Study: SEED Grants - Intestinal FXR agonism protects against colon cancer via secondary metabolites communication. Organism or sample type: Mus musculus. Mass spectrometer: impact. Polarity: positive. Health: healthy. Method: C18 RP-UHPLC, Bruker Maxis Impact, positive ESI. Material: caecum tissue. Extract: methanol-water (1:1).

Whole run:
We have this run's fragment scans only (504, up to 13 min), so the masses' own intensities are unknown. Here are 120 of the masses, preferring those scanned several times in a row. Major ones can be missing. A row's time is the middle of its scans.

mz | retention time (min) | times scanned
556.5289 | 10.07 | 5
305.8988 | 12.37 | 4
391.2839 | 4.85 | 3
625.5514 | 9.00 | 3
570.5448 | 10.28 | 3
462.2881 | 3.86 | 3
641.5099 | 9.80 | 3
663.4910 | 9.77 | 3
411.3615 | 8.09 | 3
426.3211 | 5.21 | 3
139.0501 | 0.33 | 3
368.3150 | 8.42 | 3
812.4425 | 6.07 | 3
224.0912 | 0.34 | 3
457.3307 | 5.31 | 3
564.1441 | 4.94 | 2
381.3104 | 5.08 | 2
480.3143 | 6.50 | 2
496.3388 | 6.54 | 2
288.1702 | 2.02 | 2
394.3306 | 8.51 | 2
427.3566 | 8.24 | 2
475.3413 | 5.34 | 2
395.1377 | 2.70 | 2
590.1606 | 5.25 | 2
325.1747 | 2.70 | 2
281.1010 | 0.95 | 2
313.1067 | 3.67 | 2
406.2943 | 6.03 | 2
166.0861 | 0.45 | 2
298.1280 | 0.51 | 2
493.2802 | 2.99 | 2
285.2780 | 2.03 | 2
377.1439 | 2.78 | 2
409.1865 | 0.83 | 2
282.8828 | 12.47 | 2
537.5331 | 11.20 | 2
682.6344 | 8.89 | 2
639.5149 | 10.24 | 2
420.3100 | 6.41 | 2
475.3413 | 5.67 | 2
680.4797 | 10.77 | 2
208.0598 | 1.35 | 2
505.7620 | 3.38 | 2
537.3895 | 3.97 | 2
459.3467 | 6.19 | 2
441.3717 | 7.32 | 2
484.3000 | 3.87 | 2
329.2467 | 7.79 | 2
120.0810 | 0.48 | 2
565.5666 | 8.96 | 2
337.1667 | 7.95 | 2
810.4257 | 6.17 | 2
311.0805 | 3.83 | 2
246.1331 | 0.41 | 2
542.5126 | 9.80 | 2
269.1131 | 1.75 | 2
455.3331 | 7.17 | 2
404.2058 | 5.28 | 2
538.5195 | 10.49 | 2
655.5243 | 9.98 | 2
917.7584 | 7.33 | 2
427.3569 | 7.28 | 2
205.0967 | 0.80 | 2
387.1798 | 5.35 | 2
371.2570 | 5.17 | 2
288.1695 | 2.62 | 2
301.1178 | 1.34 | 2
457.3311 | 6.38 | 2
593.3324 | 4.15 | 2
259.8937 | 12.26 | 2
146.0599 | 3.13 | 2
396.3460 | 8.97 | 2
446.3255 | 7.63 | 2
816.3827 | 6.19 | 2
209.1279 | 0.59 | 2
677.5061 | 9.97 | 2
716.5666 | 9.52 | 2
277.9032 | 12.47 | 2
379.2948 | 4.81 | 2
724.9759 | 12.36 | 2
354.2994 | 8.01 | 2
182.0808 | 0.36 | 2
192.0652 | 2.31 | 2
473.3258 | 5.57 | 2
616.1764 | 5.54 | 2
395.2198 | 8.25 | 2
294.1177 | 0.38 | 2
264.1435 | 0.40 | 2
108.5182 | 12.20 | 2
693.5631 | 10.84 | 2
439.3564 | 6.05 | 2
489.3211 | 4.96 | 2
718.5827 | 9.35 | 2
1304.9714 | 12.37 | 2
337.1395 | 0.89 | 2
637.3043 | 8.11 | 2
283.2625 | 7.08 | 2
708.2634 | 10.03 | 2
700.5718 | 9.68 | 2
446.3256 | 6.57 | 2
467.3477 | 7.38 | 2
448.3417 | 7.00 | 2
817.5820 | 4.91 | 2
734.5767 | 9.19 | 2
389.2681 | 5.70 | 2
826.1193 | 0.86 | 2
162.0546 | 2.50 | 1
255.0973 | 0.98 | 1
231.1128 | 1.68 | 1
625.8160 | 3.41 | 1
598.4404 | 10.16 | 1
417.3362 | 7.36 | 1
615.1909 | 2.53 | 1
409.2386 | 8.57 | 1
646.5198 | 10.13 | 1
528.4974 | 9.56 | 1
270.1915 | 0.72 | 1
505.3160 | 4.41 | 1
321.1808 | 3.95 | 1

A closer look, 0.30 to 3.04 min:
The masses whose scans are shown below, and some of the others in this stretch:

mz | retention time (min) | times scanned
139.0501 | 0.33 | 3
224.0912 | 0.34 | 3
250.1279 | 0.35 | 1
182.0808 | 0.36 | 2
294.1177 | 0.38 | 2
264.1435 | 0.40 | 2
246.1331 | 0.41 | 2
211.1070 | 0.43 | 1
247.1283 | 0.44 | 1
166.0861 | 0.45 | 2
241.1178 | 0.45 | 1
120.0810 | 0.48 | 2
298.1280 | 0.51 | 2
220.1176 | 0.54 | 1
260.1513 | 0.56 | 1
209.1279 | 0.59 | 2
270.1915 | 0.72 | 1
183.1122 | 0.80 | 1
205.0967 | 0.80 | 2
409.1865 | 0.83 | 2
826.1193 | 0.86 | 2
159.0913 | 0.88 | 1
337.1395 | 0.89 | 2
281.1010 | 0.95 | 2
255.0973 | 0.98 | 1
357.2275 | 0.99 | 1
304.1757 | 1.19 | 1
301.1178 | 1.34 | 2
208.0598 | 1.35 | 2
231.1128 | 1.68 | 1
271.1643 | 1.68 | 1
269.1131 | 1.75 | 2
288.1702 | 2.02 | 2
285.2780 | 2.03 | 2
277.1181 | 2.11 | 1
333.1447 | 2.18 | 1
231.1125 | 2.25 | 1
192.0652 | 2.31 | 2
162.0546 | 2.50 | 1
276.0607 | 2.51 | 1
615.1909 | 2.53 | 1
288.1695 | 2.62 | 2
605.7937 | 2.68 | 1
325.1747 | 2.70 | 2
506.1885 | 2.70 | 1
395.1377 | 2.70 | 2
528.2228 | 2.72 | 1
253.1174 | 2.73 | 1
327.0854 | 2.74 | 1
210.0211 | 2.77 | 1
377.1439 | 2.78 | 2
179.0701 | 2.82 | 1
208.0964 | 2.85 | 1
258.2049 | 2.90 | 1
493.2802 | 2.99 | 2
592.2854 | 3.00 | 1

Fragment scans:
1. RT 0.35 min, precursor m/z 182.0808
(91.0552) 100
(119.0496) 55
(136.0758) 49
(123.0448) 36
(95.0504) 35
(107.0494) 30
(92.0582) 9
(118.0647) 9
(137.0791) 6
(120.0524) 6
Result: Ion formula C9H12NO3+; adduct and structure open. Likely class: Carboxylic acids and derivatives. This scan alone may not settle the call.
Peaks: 136.0758 C8H10NO+ (CH2O2 lost); 123.0448 C7H7O2+ (C2H5NO lost); 119.0496 C8H7O+ (CH5NO2 lost); 118.0647 C8H8N+ (CH2O2 + H2O lost); 107.0494 C7H7O+ (C2H5NO2 lost)

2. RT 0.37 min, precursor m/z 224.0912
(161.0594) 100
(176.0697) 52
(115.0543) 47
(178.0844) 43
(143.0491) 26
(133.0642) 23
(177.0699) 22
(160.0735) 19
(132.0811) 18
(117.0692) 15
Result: Ion C11H14NO4+, likely [M+H]+ of C11H13NO4; structure open.
Ranked candidates for C11H13NO4 [M+H]+: CC1(C(=O)O)NCCc2cc(O)c(O)cc21 33%; CC1NC(C(=O)O)Cc2cc(O)c(O)cc21 17%; not listed 50%
Peaks: 176.0697 C10H10NO2+ (CH4O2 lost); 161.0594 C10H9O2+ (CH5NO2 lost); 143.0491 C10H7O+; 133.0642 C9H9O+ (C2H5NO3 lost); 132.0811 C9H10N+ (C2H4O4 lost); 117.0692 C9H9+ (C2H5NO4 lost); 115.0543 C9H7+ (C2H7NO4 lost)

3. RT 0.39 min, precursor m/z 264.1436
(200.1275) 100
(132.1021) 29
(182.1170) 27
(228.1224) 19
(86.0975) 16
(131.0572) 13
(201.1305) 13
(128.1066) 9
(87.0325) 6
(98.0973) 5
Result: Ion C11H22NO6+, likely [M+H]+ of C11H21NO6; structure open.
Ranked candidates for C11H21NO6 [M+H]+: CC(C)CC(NCC(=O)C(O)C(O)CO)C(=O)O 19%; CC(C)CC(NCC1(O)OCC(O)C1O)C(=O)O (in silico) 16%; not listed 65%
Peaks: 228.1224 C11H18NO4+ (2 H2O lost); 200.1275 C10H18NO3+ (CH2O2 + H2O lost); 182.1170 C10H16NO2+; 132.1021 C6H14NO2+ (C5H8O4 lost); 128.1066 C7H14NO+ (C4H8O5 lost)

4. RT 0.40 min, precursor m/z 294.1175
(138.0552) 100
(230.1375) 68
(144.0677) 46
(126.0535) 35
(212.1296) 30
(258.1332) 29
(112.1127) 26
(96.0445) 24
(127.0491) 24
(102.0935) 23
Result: Tentatively N-Acetylmuramic Acid, CC(=O)NC1C(O)OC(CO)C(O)C1OC(C)C(=O)O (C11H19NO8, [M+H]+).

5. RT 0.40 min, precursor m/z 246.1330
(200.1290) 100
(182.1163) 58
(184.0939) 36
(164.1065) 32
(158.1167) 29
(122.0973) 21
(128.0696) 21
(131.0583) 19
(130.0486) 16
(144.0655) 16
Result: Best ion formula, uncertain: C11H20NO5+.

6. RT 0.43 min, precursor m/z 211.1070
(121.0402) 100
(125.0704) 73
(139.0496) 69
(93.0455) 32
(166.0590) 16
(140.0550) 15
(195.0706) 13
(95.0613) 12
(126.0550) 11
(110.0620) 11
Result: Ion C10H15N2O3+, likely [M+H]+ of C10H14N2O3; structure open. This scan alone may not settle the call.
Peaks: 139.0496 C6H7N2O2+ (C4H8O lost); 126.0550 C6H8NO2+ (C4H7NO lost); 125.0704 C6H9N2O+ (C4H6O2 lost); 121.0402 C6H5N2O+ (C4H10O2 lost); 93.0455 C5H5N2+ (C5H10O3 lost)

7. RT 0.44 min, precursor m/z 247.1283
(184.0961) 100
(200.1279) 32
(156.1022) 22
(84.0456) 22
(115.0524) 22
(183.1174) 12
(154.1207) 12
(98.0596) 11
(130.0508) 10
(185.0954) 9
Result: Best ion formula, uncertain: C10H19N2O5+.
Ranked candidates for C10H18N2O5 [M+H]+: gamma-glutamylvaline, CC(C)C(NC(=O)CCC(N)C(=O)O)C(=O)O 40%; not listed 60%
Peaks: 184.0961 C9H14NO3+ (CH5NO2 lost); 156.1022 C8H14NO2+ (C2H5NO3 lost); 98.0596 C5H8NO+ (C5H11NO4 lost)

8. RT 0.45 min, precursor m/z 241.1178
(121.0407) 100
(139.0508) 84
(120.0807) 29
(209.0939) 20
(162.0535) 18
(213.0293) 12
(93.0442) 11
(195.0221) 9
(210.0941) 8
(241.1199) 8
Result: Best ion formula, uncertain: C11H17N2O4+. This scan alone may not settle the call.

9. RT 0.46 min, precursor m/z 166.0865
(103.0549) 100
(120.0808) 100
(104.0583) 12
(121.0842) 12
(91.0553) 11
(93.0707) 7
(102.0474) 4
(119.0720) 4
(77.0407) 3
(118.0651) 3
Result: [M+H]+ of C9H11NO2, probably Phenylalanine, NC(Cc1ccccc1)C(=O)O. Likely class: Carboxylic acids and derivatives. This scan alone may not settle the call.
Ranked candidates for C9H11NO2 [M+H]+: Phenylalanine, NC(Cc1ccccc1)C(=O)O 82%; not listed 18%
Peaks: 120.0808 C8H10N+ phenylalanine immonium; 103.0549 C8H7+ (CH5NO2 lost)

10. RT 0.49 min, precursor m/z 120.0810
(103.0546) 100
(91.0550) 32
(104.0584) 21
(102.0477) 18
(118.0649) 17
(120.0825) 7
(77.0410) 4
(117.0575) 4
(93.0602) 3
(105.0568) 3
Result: Ion formula C8H10N+; adduct and structure open. This scan alone may not settle the call.
Peaks: 103.0546 C8H7+ (NH3 lost); 91.0550 C7H7+ (CH3N lost)

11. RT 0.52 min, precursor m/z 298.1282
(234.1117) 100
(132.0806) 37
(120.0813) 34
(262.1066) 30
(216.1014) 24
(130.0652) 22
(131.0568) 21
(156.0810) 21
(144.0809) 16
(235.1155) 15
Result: Ion C14H20NO6+, likely [M+H]+ of C14H19NO6; structure open.
Ranked candidates for C14H19NO6 [M+H]+: O=C(O)C(Cc1ccccc1)NCC1(O)OCC(O)C1O 28%; O=CC(NC(Cc1ccccc1)C(=O)O)C(O)C(O)CO (in silico) 5%; O=C(O)C(Cc1ccccc1)N=CC(O)C(O)C(O)CO (in silico) 3%; not listed 64%
Peaks: 262.1066 C14H16NO4+ (2 H2O lost); 234.1117 C13H16NO3+ (CH2O2 + H2O lost); 216.1014 C13H14NO2+; 156.0810 C11H10N+; 144.0809 C10H10N+ (C4H10O6 lost); 132.0806 C9H10N+ (C5H10O6 lost); 130.0652 C9H8N+ (C5H12O6 lost); 120.0813 C8H10N+ (C6H10O6 lost)

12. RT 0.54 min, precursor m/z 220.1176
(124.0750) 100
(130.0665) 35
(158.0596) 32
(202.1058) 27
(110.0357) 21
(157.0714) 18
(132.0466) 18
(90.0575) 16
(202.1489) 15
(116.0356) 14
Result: Tentatively pantothenic acid, CC(C)(CO)C(O)C(=O)NCCC(=O)O (C9H17NO5, [M+H]+).

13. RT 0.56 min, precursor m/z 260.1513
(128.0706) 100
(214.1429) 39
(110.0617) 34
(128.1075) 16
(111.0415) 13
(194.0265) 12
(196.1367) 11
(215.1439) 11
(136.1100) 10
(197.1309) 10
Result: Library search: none. Formula: undetermined.

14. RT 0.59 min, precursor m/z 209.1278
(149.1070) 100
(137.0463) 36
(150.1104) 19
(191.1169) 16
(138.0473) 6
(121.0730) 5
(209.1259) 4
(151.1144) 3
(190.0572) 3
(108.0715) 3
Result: Best ion formula, uncertain: C11H17N2O2+.
Peaks: 209.1259 precursor; 191.1169 C11H15N2O+ (H2O lost); 149.1070 C9H13N2+ (C2H4O2 lost); 137.0463 C7H7NO2+•

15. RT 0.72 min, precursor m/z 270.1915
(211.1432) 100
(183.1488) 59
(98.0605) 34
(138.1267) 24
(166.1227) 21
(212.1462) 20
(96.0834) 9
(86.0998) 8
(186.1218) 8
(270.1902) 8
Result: [M+H]+ of C12H23N5O2; a weak lead is cyclo(L-Leu-Arg), CC(C)CC1NC(=O)C(CCCNC(=N)N)NC1=O or something close to it. Likely class: Carboxylic acids and derivatives.
Peaks: 270.1902 precursor; 211.1432 C11H19N2O2+ (CH5N3 lost); 183.1488 C10H19N2O+ (C2H5N3O lost); 166.1227 C10H16NO+ (C2H8N4O lost); 138.1267 C9H16N+ (C3H8N4O2 lost); 98.0605 C5H8NO+ (C7H16N4O lost)

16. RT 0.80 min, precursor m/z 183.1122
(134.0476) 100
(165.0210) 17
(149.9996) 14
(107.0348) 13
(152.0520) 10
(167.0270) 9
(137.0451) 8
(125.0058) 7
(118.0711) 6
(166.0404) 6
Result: Best ion formula, uncertain: C9H15N2O2+.

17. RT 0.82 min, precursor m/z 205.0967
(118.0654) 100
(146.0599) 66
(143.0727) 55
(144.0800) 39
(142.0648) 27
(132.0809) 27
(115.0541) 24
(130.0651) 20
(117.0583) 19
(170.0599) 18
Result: [M+H]+, C11H12N2O2, NC(Cc1c[nH]c2ccccc12)C(=O)O, Tryptophan [level 2].
Peaks: 170.0599 C11H8NO+ (H2O + NH3 lost); 146.0599 C9H8NO+ (C2H5NO lost); 144.0800 C10H10N+ (CH3NO2 lost); 143.0727 C10H9N+•; 142.0648 C10H8N+ (CH5NO2 lost); 132.0809 C9H10N+ (piece *Cc1c[nH]c2ccccc12); 130.0651 C9H8N+ indolylmethyl (quinolinium); 118.0654 C8H8N+ (piece *c1c[nH]c2ccccc12); 115.0541 C9H7+ (C2H6N2O2 lost)

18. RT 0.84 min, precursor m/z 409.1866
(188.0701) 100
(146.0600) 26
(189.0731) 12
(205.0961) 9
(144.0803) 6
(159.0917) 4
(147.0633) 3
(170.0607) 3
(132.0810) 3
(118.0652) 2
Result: Ion formula C22H25N4O4+; adduct and structure open. Likely class: Indoles and derivatives.
Peaks: 205.0961 C11H13N2O2+; 188.0701 C11H10NO2+; 146.0600 C9H8NO+; 144.0803 C10H10N+

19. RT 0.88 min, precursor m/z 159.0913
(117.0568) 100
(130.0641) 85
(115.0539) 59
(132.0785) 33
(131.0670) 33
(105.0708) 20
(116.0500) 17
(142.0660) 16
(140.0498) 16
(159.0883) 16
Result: Ion C10H11N2+, likely [M+H]+ of C10H10N2; structure open. Likely class: Indoles and derivatives. This scan alone may not settle the call.
Ranked candidates for C10H10N2 [M+H]+: 1,2,3,4-tetrahydropyrrolo[2,3-b]indole, c1ccc2c3c([nH]c2c1)NCC3 35%; 3-(aziridin-2-yl)-1H-indole, c1ccc2c(C3CN3)c[nH]c2c1 13%; 2-(1H-indol-3-yl)ethanimine, N=CCc1c[nH]c2ccccc12 7%; not listed 45%
Peaks: 130.0641 C9H8N+ (CH3N lost); 117.0568 C8H7N+•; 116.0500 C8H6N+ (C2H5N lost); 115.0539 C9H7+ (CH4N2 lost)

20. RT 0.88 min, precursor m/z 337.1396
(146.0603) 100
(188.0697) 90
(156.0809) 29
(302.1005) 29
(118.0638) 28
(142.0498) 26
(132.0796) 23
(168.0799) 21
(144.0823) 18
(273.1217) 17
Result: Ion C16H21N2O6+, likely [M+H]+ of C16H20N2O6; structure open.
Ranked candidates for C16H20N2O6 [M+H]+: NC(Cc1cn(C2OCC(O)C(O)C2O)c2ccccc12)C(=O)O 11%; NC(Cc1cn(C2OC(CO)C(O)C2O)c2ccccc12)C(=O)O (in silico) 9%; O=C(O)C1Cc2c([nH]c3ccccc23)C(C(O)C(O)C(O)CO)N1 8%; NC(Cc1c(C2OCC(O)C(O)C2O)[nH]c2ccccc12)C(=O)O 7%; not listed 65%
Peaks: 302.1005 C16H16NO5+ (H2O + NH3 lost); 188.0697 C11H10NO2+ (C5H11NO4 lost); 168.0799 C12H10N+ (C4H11NO6 lost); 156.0809 C11H10N+ (C5H11NO6 lost); 146.0603 C9H8NO+ (C7H13NO5 lost); 142.0498 C6H8NO3+ (C10H13NO3 lost); 132.0796 C9H10N+

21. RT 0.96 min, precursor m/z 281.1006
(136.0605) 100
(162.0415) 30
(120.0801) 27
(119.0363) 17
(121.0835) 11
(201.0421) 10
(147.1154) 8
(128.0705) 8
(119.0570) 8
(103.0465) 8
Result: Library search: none. Formula: undetermined. Fragments with one fitting formula: 128.0705 C6H10NO2+, 120.0801 C8H10N+.

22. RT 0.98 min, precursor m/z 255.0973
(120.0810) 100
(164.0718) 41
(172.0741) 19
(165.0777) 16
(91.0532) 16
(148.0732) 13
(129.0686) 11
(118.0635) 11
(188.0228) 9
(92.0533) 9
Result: Ion formula C11H15N2O5+; adduct and structure open. This scan alone may not settle the call.
Peaks: 129.0686 C10H9+ (CH6N2O5 lost); 120.0810 C8H10N+ (C3H5NO5 lost); 91.0532 C7H7+ (C4H8N2O5 lost)

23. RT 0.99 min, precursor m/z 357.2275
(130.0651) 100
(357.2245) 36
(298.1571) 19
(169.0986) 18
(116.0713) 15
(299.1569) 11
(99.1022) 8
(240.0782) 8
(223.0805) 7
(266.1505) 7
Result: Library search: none. Formula: undetermined. Fragments with one fitting formula: 130.0651 C9H8N+.

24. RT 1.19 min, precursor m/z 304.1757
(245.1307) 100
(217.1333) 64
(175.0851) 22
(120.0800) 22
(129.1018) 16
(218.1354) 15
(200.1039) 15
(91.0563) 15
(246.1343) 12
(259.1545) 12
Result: Best ion formula, uncertain: C15H22N5O2+.

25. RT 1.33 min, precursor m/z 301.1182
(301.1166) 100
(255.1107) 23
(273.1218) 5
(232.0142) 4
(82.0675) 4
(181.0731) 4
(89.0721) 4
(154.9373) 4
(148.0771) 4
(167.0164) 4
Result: Best ion formula, uncertain: C16H17N2O4+. This scan alone may not settle the call.

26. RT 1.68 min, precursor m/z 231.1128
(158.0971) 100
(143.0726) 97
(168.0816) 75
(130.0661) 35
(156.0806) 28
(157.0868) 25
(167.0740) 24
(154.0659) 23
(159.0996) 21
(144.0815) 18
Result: Ion formula C13H15N2O2+; adduct and structure open. This scan alone may not settle the call.

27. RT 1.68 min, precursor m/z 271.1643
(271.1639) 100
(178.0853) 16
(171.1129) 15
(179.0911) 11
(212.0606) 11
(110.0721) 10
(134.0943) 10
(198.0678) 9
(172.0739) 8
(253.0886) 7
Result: Best ion formula, uncertain: C13H23N2O4+. This scan alone may not settle the call.

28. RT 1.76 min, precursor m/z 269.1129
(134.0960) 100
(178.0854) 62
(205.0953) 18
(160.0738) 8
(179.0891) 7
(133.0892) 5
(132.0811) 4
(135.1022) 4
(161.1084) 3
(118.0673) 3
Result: Ion formula C12H17N2O5+; adduct and structure open. This scan alone may not settle the call.
Peaks: 178.0854 C10H12NO2+ (C2H5NO3 lost); 134.0960 C9H12N+ (C3H5NO5 lost); 132.0811 C9H10N+ (C3H7NO5 lost)

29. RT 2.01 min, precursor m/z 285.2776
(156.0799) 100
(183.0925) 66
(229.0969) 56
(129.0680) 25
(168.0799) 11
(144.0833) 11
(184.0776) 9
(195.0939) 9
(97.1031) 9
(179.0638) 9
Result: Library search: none. Formula: undetermined.

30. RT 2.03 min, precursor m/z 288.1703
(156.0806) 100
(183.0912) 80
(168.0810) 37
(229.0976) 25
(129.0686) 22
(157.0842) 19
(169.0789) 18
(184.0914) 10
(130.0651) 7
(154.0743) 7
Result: Best ion formula, uncertain: C16H22N3O2+.
Peaks: 229.0976 C13H13N2O2+ (C3H9N lost); 183.0912 C12H11N2+ (C4H11NO2 lost); 168.0810 C12H10N+ (C4H12N2O2 lost); 156.0806 C11H10N+ (C5H12N2O2 lost); 130.0651 C9H8N+ (C7H14N2O2 lost); 129.0686 C10H9+ (C6H13N3O2 lost)

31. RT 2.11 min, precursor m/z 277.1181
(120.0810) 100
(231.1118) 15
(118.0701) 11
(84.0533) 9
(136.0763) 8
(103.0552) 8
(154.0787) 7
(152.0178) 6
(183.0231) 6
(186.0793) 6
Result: Ion C14H17N2O4+, likely [M+H]+ of C14H16N2O4; structure open. Likely class: Carboxylic acids and derivatives.
Peaks: 231.1118 C13H15N2O2+ (CH2O2 lost); 136.0763 C8H10NO+ (C6H7NO3 lost); 120.0810 C8H10N+ (C6H7NO4 lost)

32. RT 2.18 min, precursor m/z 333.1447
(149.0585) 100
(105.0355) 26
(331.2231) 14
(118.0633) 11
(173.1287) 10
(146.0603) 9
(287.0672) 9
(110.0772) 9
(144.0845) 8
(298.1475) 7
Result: Ion C17H21N2O5+, likely [M+H]+ of C17H20N2O5; structure open. This scan alone may not settle the call.
Ranked candidates for C17H20N2O5 [M+H]+: O=C(O)CCCCC(=O)NC(Cc1c[nH]c2ccccc12)C(=O)O (in silico) 11%; CC(CCC(=O)NC(Cc1c[nH]c2ccccc12)C(=O)O)C(=O)O 8%; CC(CCC(=O)O)C(=O)NC(Cc1c[nH]c2ccccc12)C(=O)O 8%; CCOC(=O)CCC(=O)NC(Cc1c[nH]c2ccccc12)C(=O)O 5%; not listed 68%
Peaks: 149.0585 C9H9O2+ (C8H12N2O3 lost); 146.0603 C9H8NO+ (C8H13NO4 lost)

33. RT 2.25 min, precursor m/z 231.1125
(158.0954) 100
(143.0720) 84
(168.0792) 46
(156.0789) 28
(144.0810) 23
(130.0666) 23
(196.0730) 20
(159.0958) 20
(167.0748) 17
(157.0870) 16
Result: Ion formula C13H15N2O2+; adduct and structure open. This scan alone may not settle the call.

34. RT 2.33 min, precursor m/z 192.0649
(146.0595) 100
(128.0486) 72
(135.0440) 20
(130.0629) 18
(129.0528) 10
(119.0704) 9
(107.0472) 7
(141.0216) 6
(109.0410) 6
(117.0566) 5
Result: [M+H]+ of C10H9NO3, probably (2-oxo-2,3-dihydro-1H-indol-3-yl)acetic acid, O=C(O)CC1C(O)=Nc2ccccc21. Likely class: Indoles and derivatives.
Ranked candidates for C10H9NO3 [M+H]+: (2-oxo-2,3-dihydro-1H-indol-3-yl)acetic acid, O=C(O)CC1C(O)=Nc2ccccc21 84%; not listed 16%
Peaks: 146.0595 C9H8NO+ (CH2O2 lost); 135.0440 C8H7O2+ (C2H3NO lost); 128.0486 C9H6N+ (CH2O2 + H2O lost)

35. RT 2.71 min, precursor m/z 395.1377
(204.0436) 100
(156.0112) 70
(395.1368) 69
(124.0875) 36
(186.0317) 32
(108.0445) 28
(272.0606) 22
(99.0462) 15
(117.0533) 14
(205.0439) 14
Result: Ion C17H23N4O5S+, likely [M+H]+ of C17H22N4O5S; structure open. Likely class: Benzene and substituted derivatives.
Ranked candidates for C17H22N4O5S [M+H]+: Cc1cc(C)nc(NS(=O)(=O)c2ccc(NC3CC(O)C(CO)O3)cc2)n1 (in silico) 17%; not listed 83%
Peaks: 395.1368 precursor; 272.0606 C14H12N2O2S+•; 186.0317 C11H6O3+•; 156.0112 C6H6NO2S+; 124.0875 C6H10N3+; 108.0445 C6H6NO+

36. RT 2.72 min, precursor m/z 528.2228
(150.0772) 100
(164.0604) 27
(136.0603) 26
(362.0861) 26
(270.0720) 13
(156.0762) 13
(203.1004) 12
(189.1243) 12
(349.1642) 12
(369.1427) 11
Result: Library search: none. Formula: undetermined. Fragments with one fitting formula: 156.0762 C6H10N3O2+, 150.0772 C6H8N5+.

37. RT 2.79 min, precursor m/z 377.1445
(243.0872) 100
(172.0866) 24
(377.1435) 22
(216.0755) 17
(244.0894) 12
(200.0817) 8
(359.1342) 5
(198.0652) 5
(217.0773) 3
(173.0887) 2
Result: C17H20N4O6, seen as [M+H]+. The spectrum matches Riboflavin, OC(C(O)CO)C(O)Cn1c2nc(=O)[nH]c(=O)c-2nc2cc(C)c(C)cc21 (MSI level 2).
Peaks: 377.1435 precursor; 243.0872 C12H11N4O2+ (piece *n1c2nc(=O)[nH]c(=O)c-2nc2cc(C)c(C)cc21); 216.0755 C11H10N3O2+ (C6H11NO4 lost); 200.0817 C11H10N3O+ (C6H11NO5 lost); 198.0652 C11H8N3O+ (C6H13NO5 lost); 172.0866 C10H10N3+

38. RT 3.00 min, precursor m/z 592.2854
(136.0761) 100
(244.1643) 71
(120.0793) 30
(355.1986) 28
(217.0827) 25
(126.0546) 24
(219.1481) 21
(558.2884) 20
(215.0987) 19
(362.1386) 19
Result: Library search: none. Formula: undetermined. Fragments with one fitting formula: 126.0546 C6H8NO2+.

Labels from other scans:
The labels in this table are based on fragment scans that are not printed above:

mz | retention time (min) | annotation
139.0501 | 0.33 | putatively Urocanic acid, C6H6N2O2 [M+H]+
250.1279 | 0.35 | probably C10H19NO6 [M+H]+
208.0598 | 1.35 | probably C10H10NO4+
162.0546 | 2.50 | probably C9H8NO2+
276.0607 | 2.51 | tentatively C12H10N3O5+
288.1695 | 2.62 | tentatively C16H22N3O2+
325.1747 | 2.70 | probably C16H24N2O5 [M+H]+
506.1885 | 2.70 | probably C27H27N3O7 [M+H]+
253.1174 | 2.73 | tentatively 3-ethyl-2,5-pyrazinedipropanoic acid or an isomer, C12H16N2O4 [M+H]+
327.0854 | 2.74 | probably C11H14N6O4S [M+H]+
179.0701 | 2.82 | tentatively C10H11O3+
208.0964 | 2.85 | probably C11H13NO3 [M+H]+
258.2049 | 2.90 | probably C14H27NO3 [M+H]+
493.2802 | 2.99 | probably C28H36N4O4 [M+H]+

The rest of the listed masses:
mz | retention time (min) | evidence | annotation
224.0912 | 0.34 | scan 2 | probably C11H13NO4 [M+H]+
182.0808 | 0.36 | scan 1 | probably C9H12NO3+
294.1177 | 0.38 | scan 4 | tentatively N-Acetylmuramic Acid, C11H19NO8 [M+H]+
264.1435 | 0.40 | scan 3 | probably C11H21NO6 [M+H]+
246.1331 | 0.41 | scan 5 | tentatively C11H20NO5+
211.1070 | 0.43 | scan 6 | probably C10H14N2O3 [M+H]+
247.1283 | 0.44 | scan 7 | tentatively C10H19N2O5+
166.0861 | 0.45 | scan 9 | likely Phenylalanine, C9H11NO2 [M+H]+
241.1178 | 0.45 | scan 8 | tentatively C11H17N2O4+
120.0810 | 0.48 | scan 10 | probably C8H10N+
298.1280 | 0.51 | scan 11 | probably C14H19NO6 [M+H]+
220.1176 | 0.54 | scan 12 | tentatively pantothenic acid, C9H17NO5 [M+H]+
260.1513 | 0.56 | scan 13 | unknown
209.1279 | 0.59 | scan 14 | tentatively C11H17N2O2+
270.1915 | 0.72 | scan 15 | tentatively cyclo(L-Leu-Arg) or an isomer, C12H23N5O2 [M+H]+
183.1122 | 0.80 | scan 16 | tentatively C9H15N2O2+
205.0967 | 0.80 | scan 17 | putatively Tryptophan, C11H12N2O2 [M+H]+
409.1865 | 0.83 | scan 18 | C22H25N4O4+
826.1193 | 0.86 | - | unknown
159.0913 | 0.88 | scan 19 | probably C10H10N2 [M+H]+
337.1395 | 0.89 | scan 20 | probably C16H20N2O6 [M+H]+
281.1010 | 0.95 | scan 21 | unknown
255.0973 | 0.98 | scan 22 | probably C11H15N2O5+
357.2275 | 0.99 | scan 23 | unknown
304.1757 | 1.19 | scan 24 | tentatively C15H22N5O2+
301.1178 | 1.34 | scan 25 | tentatively C16H17N2O4+
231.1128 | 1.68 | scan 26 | probably C13H15N2O2+
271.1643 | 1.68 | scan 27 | tentatively C13H23N2O4+
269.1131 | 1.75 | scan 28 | probably C12H17N2O5+
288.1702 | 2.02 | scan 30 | tentatively C16H22N3O2+
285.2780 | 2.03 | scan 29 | unknown
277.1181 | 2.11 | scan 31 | probably C14H16N2O4 [M+H]+
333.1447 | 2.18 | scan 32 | probably C17H20N2O5 [M+H]+
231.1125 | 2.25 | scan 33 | probably C13H15N2O2+
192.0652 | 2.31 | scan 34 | likely (2-oxo-2,3-dihydro-1H-indol-3-yl)acetic acid, C10H9NO3 [M+H]+
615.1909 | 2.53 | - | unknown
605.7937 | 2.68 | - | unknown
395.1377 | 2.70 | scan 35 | probably C17H22N4O5S [M+H]+
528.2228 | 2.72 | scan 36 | unknown
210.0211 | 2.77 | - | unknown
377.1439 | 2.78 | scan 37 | putatively Riboflavin, C17H20N4O6 [M+H]+
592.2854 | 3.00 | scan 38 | unknown